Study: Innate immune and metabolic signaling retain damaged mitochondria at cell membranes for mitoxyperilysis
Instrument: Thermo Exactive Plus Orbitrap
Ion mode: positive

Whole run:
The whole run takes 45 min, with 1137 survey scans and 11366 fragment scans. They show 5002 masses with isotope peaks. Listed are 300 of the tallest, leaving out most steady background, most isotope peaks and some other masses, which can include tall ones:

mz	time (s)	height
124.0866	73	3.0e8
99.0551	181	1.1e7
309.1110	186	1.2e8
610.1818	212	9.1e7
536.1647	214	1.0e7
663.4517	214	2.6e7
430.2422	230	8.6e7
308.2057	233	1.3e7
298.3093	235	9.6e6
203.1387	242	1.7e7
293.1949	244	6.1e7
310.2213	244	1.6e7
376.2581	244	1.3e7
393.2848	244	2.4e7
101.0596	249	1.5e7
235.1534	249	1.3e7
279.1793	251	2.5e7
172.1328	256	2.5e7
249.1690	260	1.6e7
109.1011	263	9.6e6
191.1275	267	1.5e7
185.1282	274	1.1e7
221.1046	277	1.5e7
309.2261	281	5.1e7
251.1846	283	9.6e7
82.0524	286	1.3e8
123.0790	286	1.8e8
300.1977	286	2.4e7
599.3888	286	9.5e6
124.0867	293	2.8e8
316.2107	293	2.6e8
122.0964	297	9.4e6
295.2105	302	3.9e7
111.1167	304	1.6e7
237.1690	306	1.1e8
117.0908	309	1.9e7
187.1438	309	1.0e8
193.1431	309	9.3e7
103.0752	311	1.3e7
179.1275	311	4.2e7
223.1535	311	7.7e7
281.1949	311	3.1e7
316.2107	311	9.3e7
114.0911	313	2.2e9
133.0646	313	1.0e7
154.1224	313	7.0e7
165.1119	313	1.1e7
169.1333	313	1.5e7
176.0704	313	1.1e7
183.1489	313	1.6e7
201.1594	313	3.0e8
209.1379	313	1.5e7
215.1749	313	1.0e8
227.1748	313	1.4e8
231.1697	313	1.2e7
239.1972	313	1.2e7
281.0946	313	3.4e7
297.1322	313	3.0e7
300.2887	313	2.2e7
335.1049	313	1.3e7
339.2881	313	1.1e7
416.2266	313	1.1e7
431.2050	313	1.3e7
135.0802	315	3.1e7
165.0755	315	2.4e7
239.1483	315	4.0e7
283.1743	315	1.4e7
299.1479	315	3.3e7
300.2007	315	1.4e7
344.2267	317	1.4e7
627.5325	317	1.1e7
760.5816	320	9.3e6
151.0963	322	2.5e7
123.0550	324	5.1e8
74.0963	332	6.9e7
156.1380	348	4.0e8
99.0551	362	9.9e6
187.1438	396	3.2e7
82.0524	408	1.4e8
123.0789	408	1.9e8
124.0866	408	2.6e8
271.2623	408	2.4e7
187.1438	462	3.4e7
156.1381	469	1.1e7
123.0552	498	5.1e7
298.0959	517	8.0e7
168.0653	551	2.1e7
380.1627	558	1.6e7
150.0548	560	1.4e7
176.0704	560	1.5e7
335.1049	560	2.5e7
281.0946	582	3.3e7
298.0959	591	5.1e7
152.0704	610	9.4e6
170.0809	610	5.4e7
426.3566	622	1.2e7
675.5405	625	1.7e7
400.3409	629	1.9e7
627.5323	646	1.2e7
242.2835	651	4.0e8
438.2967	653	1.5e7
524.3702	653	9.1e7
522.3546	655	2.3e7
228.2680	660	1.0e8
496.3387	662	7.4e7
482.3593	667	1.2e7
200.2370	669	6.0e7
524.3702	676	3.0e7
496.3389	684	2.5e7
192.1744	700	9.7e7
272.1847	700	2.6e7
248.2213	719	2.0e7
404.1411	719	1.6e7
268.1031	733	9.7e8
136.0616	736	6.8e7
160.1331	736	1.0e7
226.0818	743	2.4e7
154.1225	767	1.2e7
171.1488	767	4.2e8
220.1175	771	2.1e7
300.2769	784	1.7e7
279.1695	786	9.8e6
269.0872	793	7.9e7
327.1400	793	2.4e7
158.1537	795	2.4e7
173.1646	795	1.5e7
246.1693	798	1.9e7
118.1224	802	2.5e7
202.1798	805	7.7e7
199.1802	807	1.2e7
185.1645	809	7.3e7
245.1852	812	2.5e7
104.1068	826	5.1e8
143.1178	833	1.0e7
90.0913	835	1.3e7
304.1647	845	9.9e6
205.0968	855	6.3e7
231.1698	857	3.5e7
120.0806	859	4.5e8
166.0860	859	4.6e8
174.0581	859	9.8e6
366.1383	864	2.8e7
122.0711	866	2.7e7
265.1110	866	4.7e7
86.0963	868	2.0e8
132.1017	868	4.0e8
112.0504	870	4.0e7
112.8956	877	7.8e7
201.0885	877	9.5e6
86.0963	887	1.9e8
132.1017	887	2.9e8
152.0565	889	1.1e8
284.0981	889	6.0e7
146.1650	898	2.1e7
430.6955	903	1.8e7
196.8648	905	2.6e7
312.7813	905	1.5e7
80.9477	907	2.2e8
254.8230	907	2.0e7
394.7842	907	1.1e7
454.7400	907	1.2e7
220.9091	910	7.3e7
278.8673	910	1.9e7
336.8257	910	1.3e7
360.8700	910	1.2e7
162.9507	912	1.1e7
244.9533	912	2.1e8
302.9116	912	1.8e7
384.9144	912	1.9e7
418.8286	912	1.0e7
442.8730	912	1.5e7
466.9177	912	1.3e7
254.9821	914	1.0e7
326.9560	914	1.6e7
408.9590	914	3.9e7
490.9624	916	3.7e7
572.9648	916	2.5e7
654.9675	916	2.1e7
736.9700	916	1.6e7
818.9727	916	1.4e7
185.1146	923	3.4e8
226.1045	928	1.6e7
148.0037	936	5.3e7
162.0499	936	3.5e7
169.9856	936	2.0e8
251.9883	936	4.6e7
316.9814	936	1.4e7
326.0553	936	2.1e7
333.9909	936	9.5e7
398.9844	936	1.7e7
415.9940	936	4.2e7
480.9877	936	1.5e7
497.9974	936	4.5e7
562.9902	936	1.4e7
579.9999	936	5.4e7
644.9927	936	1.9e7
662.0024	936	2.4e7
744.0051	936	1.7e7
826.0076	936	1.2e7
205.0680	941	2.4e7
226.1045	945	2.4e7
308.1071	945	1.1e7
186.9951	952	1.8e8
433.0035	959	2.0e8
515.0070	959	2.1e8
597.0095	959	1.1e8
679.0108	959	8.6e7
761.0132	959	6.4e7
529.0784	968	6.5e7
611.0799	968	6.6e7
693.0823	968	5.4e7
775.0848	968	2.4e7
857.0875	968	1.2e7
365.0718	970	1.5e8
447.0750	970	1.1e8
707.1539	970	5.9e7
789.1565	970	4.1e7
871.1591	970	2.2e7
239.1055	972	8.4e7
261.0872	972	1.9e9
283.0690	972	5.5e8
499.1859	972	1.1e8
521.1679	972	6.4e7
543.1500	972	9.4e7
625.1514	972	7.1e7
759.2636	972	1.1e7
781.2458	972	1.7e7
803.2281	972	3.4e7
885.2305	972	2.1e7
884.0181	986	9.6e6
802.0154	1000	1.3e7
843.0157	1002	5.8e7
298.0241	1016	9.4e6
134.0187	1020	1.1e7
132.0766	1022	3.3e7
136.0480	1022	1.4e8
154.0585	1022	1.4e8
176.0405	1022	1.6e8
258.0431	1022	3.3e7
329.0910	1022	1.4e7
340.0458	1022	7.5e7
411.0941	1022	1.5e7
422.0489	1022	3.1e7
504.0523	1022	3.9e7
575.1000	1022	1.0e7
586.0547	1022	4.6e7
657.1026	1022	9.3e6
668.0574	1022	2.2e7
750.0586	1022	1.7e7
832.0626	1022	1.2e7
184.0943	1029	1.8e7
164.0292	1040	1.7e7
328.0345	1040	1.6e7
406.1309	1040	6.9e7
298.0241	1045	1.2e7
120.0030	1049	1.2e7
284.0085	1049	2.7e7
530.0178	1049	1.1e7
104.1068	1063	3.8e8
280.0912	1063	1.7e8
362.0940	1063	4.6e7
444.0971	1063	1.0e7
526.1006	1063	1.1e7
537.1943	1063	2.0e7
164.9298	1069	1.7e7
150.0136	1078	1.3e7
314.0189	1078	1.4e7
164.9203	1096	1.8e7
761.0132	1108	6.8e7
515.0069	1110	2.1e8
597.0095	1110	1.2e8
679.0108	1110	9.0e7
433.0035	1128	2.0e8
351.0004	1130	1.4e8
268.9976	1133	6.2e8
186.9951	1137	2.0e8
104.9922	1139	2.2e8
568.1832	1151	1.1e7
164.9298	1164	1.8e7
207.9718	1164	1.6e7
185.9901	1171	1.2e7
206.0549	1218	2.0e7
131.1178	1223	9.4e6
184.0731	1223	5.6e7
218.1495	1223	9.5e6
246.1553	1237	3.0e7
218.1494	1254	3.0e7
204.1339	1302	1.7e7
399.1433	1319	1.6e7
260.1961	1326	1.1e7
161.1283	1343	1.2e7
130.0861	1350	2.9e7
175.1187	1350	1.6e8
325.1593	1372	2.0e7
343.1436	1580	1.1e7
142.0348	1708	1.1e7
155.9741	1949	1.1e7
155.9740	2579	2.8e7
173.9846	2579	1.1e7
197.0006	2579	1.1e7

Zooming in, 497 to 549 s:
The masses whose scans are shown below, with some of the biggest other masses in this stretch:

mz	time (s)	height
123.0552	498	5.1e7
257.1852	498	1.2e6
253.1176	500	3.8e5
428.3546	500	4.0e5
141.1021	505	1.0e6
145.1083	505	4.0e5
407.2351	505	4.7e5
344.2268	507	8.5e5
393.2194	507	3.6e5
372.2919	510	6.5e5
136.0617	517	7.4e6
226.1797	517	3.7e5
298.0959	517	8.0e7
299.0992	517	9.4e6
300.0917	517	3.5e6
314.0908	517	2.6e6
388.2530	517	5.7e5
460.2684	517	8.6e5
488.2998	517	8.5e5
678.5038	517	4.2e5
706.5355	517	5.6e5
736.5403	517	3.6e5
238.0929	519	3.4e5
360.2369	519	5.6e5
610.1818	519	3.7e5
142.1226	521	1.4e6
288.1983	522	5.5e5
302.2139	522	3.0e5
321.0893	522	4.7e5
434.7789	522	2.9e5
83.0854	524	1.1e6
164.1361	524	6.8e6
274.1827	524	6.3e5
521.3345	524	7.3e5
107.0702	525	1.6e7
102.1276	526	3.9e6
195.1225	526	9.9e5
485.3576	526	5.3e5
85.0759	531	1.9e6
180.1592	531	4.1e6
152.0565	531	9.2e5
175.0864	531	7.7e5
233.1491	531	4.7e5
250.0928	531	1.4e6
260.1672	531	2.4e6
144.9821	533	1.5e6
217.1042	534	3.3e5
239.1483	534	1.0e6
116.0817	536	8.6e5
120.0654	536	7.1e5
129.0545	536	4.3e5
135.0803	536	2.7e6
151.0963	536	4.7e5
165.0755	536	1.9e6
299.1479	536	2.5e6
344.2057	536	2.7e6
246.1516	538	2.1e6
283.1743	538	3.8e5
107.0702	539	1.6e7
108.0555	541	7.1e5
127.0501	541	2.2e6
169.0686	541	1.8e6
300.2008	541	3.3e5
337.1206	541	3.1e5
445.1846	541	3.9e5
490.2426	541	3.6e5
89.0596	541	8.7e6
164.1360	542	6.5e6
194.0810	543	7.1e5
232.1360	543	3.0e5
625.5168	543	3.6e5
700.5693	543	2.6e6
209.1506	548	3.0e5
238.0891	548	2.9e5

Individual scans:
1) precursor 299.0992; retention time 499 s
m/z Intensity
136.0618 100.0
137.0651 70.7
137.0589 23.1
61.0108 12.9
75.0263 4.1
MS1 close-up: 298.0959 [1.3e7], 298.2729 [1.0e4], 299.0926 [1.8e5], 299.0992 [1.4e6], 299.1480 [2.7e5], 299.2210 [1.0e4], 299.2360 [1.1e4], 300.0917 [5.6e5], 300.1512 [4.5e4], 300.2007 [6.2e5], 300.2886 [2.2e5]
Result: Likely 5'-methylthioadenosine, CSCC1OC(n2cnc3c(N)ncnc32)C(O)C1O (C11H15N5O3S, [M+H]+). Likely class: 5'-deoxyribonucleosides. The selected precursor is its M+1 isotope peak.

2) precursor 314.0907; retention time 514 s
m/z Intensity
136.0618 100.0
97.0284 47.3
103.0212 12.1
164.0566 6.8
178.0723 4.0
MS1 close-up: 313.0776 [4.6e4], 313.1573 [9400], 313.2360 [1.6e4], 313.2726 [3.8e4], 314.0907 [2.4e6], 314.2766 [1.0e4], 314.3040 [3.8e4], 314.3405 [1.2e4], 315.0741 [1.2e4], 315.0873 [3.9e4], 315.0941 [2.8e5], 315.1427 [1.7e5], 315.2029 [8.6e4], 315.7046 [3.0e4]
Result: Neutral formula C11H15N5O4S ([M+H]+); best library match 5'-Deoxy-5'-(methylsulfinyl)adenosine, SMILES CS(=O)CC1OC(n2cnc3c(N)ncnc32)C(O)C1O. A positional isomer or stereoisomer could give the same spectrum. Compound class: Nucleosides, nucleotides, and analogues > 5'-deoxyribonucleosides.
Peaks:
  97.0284 C5H5O2+
  136.0618 C5H6N5+ protonated adenine
  164.0566 C6H6N5O+ (loss of C5H10O3S)
  178.0723 C7H8N5O+ (loss of C4H8O3S)

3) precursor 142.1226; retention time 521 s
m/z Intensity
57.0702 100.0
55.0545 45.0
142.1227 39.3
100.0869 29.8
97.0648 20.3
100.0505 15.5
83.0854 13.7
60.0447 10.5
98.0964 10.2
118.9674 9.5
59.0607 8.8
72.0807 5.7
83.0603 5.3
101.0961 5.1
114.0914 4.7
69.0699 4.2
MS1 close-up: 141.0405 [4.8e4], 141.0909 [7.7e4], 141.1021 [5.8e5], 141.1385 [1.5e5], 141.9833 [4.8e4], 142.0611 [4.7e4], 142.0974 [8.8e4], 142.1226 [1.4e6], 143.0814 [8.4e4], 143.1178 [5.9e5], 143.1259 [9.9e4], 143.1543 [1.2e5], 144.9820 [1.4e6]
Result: Ion formula C8H16NO+; adduct and structure open.
Peaks:
  55.0545 C4H7+ (loss of C4H9NO)
  57.0702 C4H9+ (loss of C4H7NO)
  60.0447 C2H6NO+ (loss of C6H10)
  69.0699 C5H9+ (loss of C3H7NO)
  72.0807 C4H10N+ (loss of C4H6O)
  83.0854 C6H11+ (loss of C2H5NO)
  97.0648 C6H9O+ (loss of C2H7N)
  98.0964 C6H12N+ (loss of C2H4O)
  101.0961 C6H13O+ (loss of C2H3N)
  114.0914 C6H12NO+ (loss of C2H4)
  142.1227 C8H16NO+ (precursor)

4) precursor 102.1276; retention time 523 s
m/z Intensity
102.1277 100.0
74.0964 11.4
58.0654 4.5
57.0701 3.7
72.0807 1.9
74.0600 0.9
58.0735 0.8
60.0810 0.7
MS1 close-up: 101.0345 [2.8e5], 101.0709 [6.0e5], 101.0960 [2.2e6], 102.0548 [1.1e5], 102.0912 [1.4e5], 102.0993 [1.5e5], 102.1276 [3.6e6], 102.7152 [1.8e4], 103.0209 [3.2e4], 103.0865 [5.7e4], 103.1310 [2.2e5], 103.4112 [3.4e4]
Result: Ion formula C6H16N+; adduct and structure open. Likely class: Organonitrogen compounds.
Peaks:
  57.0701 C4H9+ (loss of C2H7N)
  58.0654 C3H8N+ (loss of C3H8)
  60.0810 C3H10N+ (loss of C3H6)
  72.0807 C4H10N+ (loss of C2H6)
  74.0964 C4H12N+ (loss of C2H4)
  102.1277 C6H16N+ (precursor)

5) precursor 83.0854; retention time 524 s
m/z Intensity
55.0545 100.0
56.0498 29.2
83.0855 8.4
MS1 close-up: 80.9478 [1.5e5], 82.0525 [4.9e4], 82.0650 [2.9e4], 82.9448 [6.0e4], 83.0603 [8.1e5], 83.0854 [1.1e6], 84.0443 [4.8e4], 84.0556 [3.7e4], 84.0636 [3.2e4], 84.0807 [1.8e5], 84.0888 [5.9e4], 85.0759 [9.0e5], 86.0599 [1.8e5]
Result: Ion formula C6H11+; adduct and structure open.
Peaks:
  55.0545 C4H7+ (loss of C2H4)
  83.0855 C6H11+ (precursor)

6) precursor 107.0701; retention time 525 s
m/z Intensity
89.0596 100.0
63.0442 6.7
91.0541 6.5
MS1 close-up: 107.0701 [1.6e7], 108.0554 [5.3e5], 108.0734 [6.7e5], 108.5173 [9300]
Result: Tentatively Diethylene glycol, OCCOCCO or a related isomer (C4H10O3, [M+H]+). Likely class: Organooxygen compounds.
Peaks:
  63.0442 C2H7O2+ (loss of C2H4O)
  89.0596 C4H9O2+ (loss of H2O)
Possible structures for C4H10O3 [M+H]+ (probability):
  Diethylene glycol, OCCOCCO (0.47)
  something else (0.53)

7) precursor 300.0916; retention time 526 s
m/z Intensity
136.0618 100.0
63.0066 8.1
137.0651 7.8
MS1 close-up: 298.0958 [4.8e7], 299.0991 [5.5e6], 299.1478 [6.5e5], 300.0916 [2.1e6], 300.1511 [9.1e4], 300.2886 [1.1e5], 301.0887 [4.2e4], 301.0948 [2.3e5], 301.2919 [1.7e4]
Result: Tentatively 5'-methylthioadenosine, CSCC1OC(n2cnc3c(N)ncnc32)C(O)C1O or a related isomer (C11H15N5O3S, [M+H]+). The selected precursor is its M+2 isotope peak.

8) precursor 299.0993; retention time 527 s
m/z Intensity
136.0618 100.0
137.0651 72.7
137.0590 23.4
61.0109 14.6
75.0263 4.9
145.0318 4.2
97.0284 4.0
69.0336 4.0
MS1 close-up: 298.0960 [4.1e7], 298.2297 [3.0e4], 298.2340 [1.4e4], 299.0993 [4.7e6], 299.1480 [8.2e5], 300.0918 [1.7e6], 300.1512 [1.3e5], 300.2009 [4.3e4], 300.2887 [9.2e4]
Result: Likely 5'-methylthioadenosine, CSCC1OC(n2cnc3c(N)ncnc32)C(O)C1O (C11H15N5O3S, [M+H]+). Likely class: 5'-deoxyribonucleosides. The selected precursor is its M+1 isotope peak.

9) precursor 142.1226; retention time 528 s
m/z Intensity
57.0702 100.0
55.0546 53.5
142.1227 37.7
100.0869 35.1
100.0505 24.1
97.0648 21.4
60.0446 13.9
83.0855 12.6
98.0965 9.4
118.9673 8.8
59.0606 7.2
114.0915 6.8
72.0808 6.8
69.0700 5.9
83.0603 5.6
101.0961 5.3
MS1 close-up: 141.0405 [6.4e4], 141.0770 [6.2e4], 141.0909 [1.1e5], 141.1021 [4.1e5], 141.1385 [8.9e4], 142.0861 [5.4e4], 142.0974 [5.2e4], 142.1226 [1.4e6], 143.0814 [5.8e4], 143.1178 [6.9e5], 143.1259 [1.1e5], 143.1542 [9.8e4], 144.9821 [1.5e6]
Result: Tentative composition C8H16NO+.
Peaks:
  55.0546 C4H7+ (loss of C4H9NO)
  57.0702 C4H9+ (loss of C4H7NO)
  60.0446 C2H6NO+ (loss of C6H10)
  69.0700 C5H9+ (loss of C3H7NO)
  72.0808 C4H10N+ (loss of C4H6O)
  83.0855 C6H11+ (loss of C2H5NO)
  97.0648 C6H9O+ (loss of C2H7N)
  98.0965 C6H12N+ (loss of C2H4O)
  101.0961 C6H13O+ (loss of C2H3N)
  114.0915 C6H12NO+ (loss of C2H4)
  142.1227 C8H16NO+ (precursor)

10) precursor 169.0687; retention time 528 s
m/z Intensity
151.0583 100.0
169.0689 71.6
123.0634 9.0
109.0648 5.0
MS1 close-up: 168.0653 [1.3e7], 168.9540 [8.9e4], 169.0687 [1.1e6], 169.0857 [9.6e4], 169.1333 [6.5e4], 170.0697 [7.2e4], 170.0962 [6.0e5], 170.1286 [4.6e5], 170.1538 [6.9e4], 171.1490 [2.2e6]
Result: Ion formula C8H10NO3+; adduct and structure open. The selected precursor is its M+1 isotope peak.

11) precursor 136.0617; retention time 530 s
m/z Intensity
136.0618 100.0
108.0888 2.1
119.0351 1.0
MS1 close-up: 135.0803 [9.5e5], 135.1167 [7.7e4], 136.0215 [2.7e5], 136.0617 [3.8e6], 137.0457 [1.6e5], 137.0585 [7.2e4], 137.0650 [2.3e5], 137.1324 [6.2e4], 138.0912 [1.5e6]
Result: Tentative composition C5H6N5+.

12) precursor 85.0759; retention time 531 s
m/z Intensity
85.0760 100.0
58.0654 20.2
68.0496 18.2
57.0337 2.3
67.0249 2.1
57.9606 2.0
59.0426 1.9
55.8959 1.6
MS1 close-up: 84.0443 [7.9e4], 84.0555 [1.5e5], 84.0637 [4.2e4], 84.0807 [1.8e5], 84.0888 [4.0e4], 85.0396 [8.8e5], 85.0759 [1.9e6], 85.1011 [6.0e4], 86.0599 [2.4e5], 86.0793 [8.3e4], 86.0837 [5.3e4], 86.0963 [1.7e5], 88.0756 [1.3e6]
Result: Likely formula C4H8N2 ([M+H]+, ion C4H9N2+).
Peaks:
  58.0654 C3H8N+ (loss of HCN)
  68.0496 C4H6N+ (loss of NH3)
  85.0760 C4H9N2+ (precursor)

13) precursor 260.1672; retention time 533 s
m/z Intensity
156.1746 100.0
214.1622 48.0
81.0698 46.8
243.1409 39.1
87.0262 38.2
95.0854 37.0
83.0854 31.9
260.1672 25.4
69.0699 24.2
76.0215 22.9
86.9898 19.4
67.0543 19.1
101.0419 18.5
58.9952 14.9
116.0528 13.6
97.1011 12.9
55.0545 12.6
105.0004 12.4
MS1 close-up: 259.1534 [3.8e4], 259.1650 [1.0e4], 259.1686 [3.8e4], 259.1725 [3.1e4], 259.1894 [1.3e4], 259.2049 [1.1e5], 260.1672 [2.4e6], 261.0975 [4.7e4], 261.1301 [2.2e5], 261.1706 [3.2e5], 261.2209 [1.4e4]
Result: Ion formula C13H26NO2S+; adduct and structure open. Likely class: Carboxylic acids and derivatives.
Peaks:
  55.0545 C4H7+
  58.9952 C2H3S+
  67.0543 C5H7+ (loss of C8H19NO2S)
  69.0699 C5H9+ (loss of C8H17NO2S)
  76.0215 C2H6NS+ (loss of C11H20O2)
  81.0698 C6H9+ (loss of C7H17NO2S)
  83.0854 C6H11+ (loss of C7H15NO2S)
  86.9898 C3H3OS+ (loss of C10H23NO)
  87.0262 C4H7S+ (loss of C9H19NO2)
  95.0854 C7H11+ (loss of C6H15NO2S)
  97.1011 C7H13+ (loss of C6H13NO2S)
  101.0419 C5H9S+ (loss of C8H17NO2)
  105.0004 C3H5O2S+ (loss of C10H21N)
  116.0528 C5H10NS+ (loss of C8H16O2)
  156.1746 C10H22N+ (loss of C3H4O2S)
  214.1622 C12H24NS+ (loss of CH2O2)
  243.1409 C13H23O2S+ (loss of NH3)
  260.1672 C13H26NO2S+ (precursor)

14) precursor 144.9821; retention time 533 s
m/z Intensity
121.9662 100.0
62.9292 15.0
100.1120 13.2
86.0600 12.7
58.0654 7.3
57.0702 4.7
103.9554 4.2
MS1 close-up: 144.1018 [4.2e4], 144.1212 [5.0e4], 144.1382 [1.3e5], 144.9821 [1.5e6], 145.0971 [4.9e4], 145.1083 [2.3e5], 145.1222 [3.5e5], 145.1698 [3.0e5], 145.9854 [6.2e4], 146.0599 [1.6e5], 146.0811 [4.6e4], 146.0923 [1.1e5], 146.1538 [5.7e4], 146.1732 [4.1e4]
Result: No annotation.

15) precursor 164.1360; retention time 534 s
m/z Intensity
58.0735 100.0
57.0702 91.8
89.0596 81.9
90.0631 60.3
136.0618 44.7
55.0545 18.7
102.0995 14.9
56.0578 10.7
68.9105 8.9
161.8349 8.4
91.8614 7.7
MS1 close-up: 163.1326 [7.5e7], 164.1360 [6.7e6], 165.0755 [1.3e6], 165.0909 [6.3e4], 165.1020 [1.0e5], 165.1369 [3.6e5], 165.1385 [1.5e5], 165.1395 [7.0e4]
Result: No annotation.

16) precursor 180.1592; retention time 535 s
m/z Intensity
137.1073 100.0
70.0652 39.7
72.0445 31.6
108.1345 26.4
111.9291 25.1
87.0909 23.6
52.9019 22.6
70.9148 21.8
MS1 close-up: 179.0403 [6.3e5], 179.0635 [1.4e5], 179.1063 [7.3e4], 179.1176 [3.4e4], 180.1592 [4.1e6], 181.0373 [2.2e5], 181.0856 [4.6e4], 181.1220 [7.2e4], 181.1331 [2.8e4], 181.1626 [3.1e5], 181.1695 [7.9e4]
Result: Unassigned.

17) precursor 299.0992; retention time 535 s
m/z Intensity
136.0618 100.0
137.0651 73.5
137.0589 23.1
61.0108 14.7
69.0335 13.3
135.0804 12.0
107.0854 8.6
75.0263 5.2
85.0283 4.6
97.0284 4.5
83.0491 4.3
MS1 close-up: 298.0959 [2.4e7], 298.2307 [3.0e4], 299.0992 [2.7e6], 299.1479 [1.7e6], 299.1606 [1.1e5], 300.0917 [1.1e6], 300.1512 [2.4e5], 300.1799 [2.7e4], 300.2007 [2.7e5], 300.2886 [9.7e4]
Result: Likely 5'-methylthioadenosine, CSCC1OC(n2cnc3c(N)ncnc32)C(O)C1O (C11H15N5O3S, [M+H]+). Likely class: 5'-deoxyribonucleosides. The selected precursor is its M+1 isotope peak.

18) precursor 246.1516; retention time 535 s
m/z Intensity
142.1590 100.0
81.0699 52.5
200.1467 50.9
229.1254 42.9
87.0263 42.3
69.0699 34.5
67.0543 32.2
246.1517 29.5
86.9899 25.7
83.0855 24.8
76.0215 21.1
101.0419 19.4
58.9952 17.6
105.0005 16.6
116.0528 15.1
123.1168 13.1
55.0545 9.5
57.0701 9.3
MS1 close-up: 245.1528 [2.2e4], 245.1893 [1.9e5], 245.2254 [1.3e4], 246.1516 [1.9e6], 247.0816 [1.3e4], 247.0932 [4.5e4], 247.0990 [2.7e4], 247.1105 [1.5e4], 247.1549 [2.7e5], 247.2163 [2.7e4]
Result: Ion formula C12H24NO2S+; adduct and structure open. Likely class: Carboxylic acids and derivatives.
Peaks:
  55.0545 C4H7+ (loss of C8H17NO2S)
  57.0701 C4H9+ (loss of C8H15NO2S)
  58.9952 C2H3S+ (loss of C10H21NO2)
  67.0543 C5H7+ (loss of C7H17NO2S)
  69.0699 C5H9+ (loss of C7H15NO2S)
  76.0215 C2H6NS+ (loss of C10H18O2)
  81.0699 C6H9+ (loss of C6H15NO2S)
  83.0855 C6H11+ (loss of C6H13NO2S)
  86.9899 C3H3OS+ (loss of C9H21NO)
  87.0263 C4H7S+ (loss of C8H17NO2)
  101.0419 C5H9S+ (loss of C7H15NO2)
  105.0005 C3H5O2S+ (loss of C9H19N)
  116.0528 C5H10NS+ (loss of C7H14O2)
  123.1168 C9H15+ (loss of C3H9NO2S)
  142.1590 C9H20N+ (loss of C3H4O2S)
  200.1467 C11H22NS+ (loss of CH2O2)
  229.1254 C12H21O2S+ (loss of NH3)
  246.1517 C12H24NO2S+ (precursor)

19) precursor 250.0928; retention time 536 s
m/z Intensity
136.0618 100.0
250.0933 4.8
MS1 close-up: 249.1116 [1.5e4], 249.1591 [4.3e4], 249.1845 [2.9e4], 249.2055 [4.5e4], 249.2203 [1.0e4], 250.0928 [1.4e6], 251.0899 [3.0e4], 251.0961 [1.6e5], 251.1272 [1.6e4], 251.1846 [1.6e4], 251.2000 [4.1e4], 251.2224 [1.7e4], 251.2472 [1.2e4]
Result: Ion formula C10H12N5O3+; adduct and structure open.
Peaks:
  136.0618 C5H6N5+ (loss of C5H6O3)
  250.0933 C10H12N5O3+ (precursor)

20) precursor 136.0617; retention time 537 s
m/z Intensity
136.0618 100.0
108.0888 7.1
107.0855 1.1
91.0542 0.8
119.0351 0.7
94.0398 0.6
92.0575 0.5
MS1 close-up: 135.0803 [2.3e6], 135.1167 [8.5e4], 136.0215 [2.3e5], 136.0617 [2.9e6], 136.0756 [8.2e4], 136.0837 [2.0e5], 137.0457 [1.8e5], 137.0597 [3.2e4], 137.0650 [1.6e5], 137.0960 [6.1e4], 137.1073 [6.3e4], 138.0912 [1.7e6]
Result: Ion formula C5H6N5+; adduct and structure open.

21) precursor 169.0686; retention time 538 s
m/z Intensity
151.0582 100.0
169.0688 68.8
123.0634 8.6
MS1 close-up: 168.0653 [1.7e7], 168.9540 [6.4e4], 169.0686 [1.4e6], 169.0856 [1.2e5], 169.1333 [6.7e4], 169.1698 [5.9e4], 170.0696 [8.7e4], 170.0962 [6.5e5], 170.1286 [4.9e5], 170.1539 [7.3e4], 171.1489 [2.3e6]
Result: Ion formula C8H10NO3+; adduct and structure open. The selected precursor is its M+1 isotope peak.

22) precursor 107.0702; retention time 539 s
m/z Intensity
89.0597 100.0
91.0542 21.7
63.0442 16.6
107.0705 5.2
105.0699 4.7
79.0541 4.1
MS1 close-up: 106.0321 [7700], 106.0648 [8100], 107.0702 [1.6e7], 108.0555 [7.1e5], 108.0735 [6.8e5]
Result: Tentatively Diethylene glycol, OCCOCCO or a related isomer (C4H10O3, [M+H]+). Likely class: Organooxygen compounds.
Peaks:
  63.0442 C2H7O2+ (loss of C2H4O)
  89.0597 C4H9O2+ (loss of H2O)
  107.0705 C4H11O3+ (precursor)
Possible structures for C4H10O3 [M+H]+ (probability):
  Diethylene glycol, OCCOCCO (0.47)
  something else (0.53)

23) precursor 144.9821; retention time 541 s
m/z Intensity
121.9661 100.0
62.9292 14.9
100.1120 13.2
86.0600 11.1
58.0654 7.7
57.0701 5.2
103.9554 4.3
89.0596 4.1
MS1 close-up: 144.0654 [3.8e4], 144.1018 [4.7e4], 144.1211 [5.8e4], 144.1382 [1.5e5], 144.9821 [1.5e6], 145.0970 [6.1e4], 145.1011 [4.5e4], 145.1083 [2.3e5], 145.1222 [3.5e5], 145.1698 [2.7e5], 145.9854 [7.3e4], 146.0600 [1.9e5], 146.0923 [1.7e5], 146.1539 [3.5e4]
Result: Tentative composition C5H2N2NaS+. The call may need more than this one scan. Much of the strong signal is not assigned to this ion.

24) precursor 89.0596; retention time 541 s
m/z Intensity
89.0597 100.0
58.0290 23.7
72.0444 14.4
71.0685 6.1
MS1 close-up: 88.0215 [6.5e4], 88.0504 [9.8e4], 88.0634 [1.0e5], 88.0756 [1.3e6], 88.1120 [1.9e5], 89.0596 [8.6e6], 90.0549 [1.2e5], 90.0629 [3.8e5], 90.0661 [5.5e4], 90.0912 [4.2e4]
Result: Tentative composition C4H9O2+. This ion alone may not settle the call.

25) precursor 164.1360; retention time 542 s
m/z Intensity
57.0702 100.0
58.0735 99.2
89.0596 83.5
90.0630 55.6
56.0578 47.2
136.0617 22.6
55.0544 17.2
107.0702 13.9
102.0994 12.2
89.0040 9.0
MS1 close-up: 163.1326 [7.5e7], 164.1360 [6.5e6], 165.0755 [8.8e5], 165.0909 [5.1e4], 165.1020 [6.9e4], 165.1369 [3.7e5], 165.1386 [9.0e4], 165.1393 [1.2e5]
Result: Unassigned.

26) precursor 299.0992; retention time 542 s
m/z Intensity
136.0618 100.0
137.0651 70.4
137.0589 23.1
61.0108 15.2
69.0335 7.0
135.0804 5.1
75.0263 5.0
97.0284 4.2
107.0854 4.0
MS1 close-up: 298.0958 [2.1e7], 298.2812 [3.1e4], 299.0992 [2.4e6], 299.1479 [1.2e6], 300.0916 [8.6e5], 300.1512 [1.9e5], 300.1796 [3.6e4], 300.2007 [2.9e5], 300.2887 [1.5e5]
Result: Likely 5'-methylthioadenosine, CSCC1OC(n2cnc3c(N)ncnc32)C(O)C1O (C11H15N5O3S, [M+H]+). Likely class: 5'-deoxyribonucleosides. The selected precursor is its M+1 isotope peak.

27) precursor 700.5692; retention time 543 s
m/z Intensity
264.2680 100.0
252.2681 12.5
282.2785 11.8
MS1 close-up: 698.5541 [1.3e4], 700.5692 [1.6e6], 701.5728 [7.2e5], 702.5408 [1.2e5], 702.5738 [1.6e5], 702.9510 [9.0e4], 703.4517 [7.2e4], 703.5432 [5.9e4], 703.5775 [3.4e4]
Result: Level 3: HexCer 18:1;O2/16:0 | C40H77NO8 | [M+H]+.
Peaks:
  252.2681 C17H34N+
  264.2680 C18H34N+
  282.2785 C18H36NO+

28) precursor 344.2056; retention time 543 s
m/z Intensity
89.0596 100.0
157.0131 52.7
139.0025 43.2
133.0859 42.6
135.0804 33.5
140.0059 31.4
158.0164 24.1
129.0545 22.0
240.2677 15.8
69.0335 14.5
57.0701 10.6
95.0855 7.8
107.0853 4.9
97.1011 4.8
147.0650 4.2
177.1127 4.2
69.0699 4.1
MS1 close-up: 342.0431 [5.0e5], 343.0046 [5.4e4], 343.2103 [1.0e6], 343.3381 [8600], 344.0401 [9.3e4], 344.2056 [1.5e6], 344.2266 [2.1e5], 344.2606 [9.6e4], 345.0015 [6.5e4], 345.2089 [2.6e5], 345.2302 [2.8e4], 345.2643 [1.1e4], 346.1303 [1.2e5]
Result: Likely formula C17H26O6 ([M+NH4]+, ion C17H30NO6+).
Peaks:
  57.0701 C4H9+
  69.0335 C4H5O+
  69.0699 C5H9+
  89.0596 C4H9O2+
  95.0855 C7H11+
  97.1011 C7H13+
  107.0853 C8H11+
  129.0545 C6H9O3+
  133.0859 C6H13O3+
  135.0804 C9H11O+
  147.0650 C6H11O4+ (loss of C11H19NO2)
  157.0131 C6H5O5+ (loss of C11H25NO)
  177.1127 C8H17O4+ (loss of C9H13NO2)

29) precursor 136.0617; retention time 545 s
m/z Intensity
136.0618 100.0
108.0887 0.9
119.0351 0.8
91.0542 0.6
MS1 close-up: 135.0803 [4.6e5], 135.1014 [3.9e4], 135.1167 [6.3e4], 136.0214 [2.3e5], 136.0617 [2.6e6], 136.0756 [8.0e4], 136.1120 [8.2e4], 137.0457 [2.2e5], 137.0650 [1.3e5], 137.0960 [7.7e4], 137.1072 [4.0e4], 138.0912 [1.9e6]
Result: Tentative composition C5H6N5+.

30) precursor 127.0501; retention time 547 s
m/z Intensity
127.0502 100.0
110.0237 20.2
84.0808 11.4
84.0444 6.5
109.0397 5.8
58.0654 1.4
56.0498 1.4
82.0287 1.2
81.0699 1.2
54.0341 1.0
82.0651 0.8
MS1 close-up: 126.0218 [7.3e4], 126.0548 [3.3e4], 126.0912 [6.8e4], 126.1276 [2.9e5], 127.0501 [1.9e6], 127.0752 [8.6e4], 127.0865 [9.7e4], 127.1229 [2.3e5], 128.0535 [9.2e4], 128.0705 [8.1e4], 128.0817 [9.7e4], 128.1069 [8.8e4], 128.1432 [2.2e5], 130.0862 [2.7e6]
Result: [M+H]+ of C5H6N2O2; best candidate, uncertain: Thymine, Cc1cnc(O)nc1O. Likely class: Diazines.
Peaks:
  54.0341 C3H4N+ (loss of C2H3NO2)
  56.0498 C3H6N+ (loss of C2HNO2)
  82.0287 C4H4NO+ (loss of CH3NO)
  84.0444 C4H6NO+ (loss of HNCO)
  109.0397 C5H5N2O+ (loss of H2O)
  110.0237 C5H4NO2+ (loss of NH3)
  127.0502 C5H7N2O2+ (precursor)
Possible structures for C5H6N2O2 [M+H]+ (probability):
  Thymine, Cc1cnc(O)nc1O (0.61)
  5-methyl-1,2-dihydropyridazine-3,4-dione, Cc1c[nH][nH]c(=O)c1=O (0.12)
  something else (0.27)

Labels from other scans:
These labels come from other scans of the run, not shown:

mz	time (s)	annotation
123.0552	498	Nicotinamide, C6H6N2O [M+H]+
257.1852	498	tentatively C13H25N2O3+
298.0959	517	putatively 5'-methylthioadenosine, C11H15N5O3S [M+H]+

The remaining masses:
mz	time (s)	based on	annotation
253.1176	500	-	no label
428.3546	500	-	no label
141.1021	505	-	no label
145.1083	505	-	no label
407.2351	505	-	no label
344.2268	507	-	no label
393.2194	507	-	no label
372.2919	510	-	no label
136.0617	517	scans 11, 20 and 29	tentatively C5H6N5+
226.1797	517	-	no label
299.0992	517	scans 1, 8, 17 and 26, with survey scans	probably an isotope peak of 298.0959
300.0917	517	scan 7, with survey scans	probably an isotope peak of 298.0959
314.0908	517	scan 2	putatively 5'-Deoxy-5'-(methylsulfinyl)adenosine, C11H15N5O4S [M+H]+
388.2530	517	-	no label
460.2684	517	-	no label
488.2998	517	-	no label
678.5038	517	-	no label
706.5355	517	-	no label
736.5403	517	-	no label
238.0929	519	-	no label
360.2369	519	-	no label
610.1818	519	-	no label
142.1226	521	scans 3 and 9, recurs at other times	C8H16NO+ (perhaps background, or a peak's tail)
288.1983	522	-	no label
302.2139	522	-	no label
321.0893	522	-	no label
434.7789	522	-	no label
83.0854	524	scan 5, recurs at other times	C6H11+ (perhaps background, or a peak's tail)
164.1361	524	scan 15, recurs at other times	no label (perhaps background, or a peak's tail)
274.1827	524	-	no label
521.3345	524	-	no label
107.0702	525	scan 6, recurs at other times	tentatively Diethylene glycol or an isomer, C4H10O3 [M+H]+, usually a lab contaminant (perhaps background, or a peak's tail)
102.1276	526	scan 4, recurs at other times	C6H16N+ (perhaps background, or a peak's tail)
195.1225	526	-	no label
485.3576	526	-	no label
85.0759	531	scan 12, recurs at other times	probably C4H8N2 [M+H]+ (perhaps background, or a peak's tail)
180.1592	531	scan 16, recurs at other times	no label (perhaps background, or a peak's tail)
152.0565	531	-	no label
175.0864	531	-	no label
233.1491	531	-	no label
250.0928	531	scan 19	C10H12N5O3+
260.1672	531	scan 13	C13H26NO2S+
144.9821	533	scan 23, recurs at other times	tentatively C5H2N2NaS+ (the spectrum may be mixed) (perhaps background, or a peak's tail)
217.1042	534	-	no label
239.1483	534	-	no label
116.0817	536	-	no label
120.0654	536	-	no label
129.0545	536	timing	probably an in-source fragment of the molecule that gives 344.2057 (C17H26O6)
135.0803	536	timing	probably an in-source fragment of the molecule that gives 344.2057 (C17H26O6)
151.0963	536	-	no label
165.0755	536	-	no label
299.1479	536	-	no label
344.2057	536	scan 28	probably C17H26O6 [M+NH4]+
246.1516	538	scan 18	C12H24NO2S+
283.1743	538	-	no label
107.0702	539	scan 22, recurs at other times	tentatively Diethylene glycol or an isomer, C4H10O3 [M+H]+, usually a lab contaminant (perhaps background, or a peak's tail)
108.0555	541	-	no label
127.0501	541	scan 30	tentatively Thymine, C5H6N2O2 [M+H]+
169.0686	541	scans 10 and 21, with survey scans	probably an isotope peak of 168.0653
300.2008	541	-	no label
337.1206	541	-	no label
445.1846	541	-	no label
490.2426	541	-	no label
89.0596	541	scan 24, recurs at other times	tentatively C4H9O2+ (perhaps background, or a peak's tail)
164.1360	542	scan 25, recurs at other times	no label (perhaps background, or a peak's tail)
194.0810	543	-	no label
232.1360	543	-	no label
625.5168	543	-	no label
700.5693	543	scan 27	HexCer 18:1;O2/16:0, C40H77NO8 [M+H]+
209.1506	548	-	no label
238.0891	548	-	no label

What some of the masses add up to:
- At 536 s, 3 masses probably come from one molecule, C17H26O6: 344.2057 [M+NH4]+, 129.0545 fragment and 135.0803 fragment.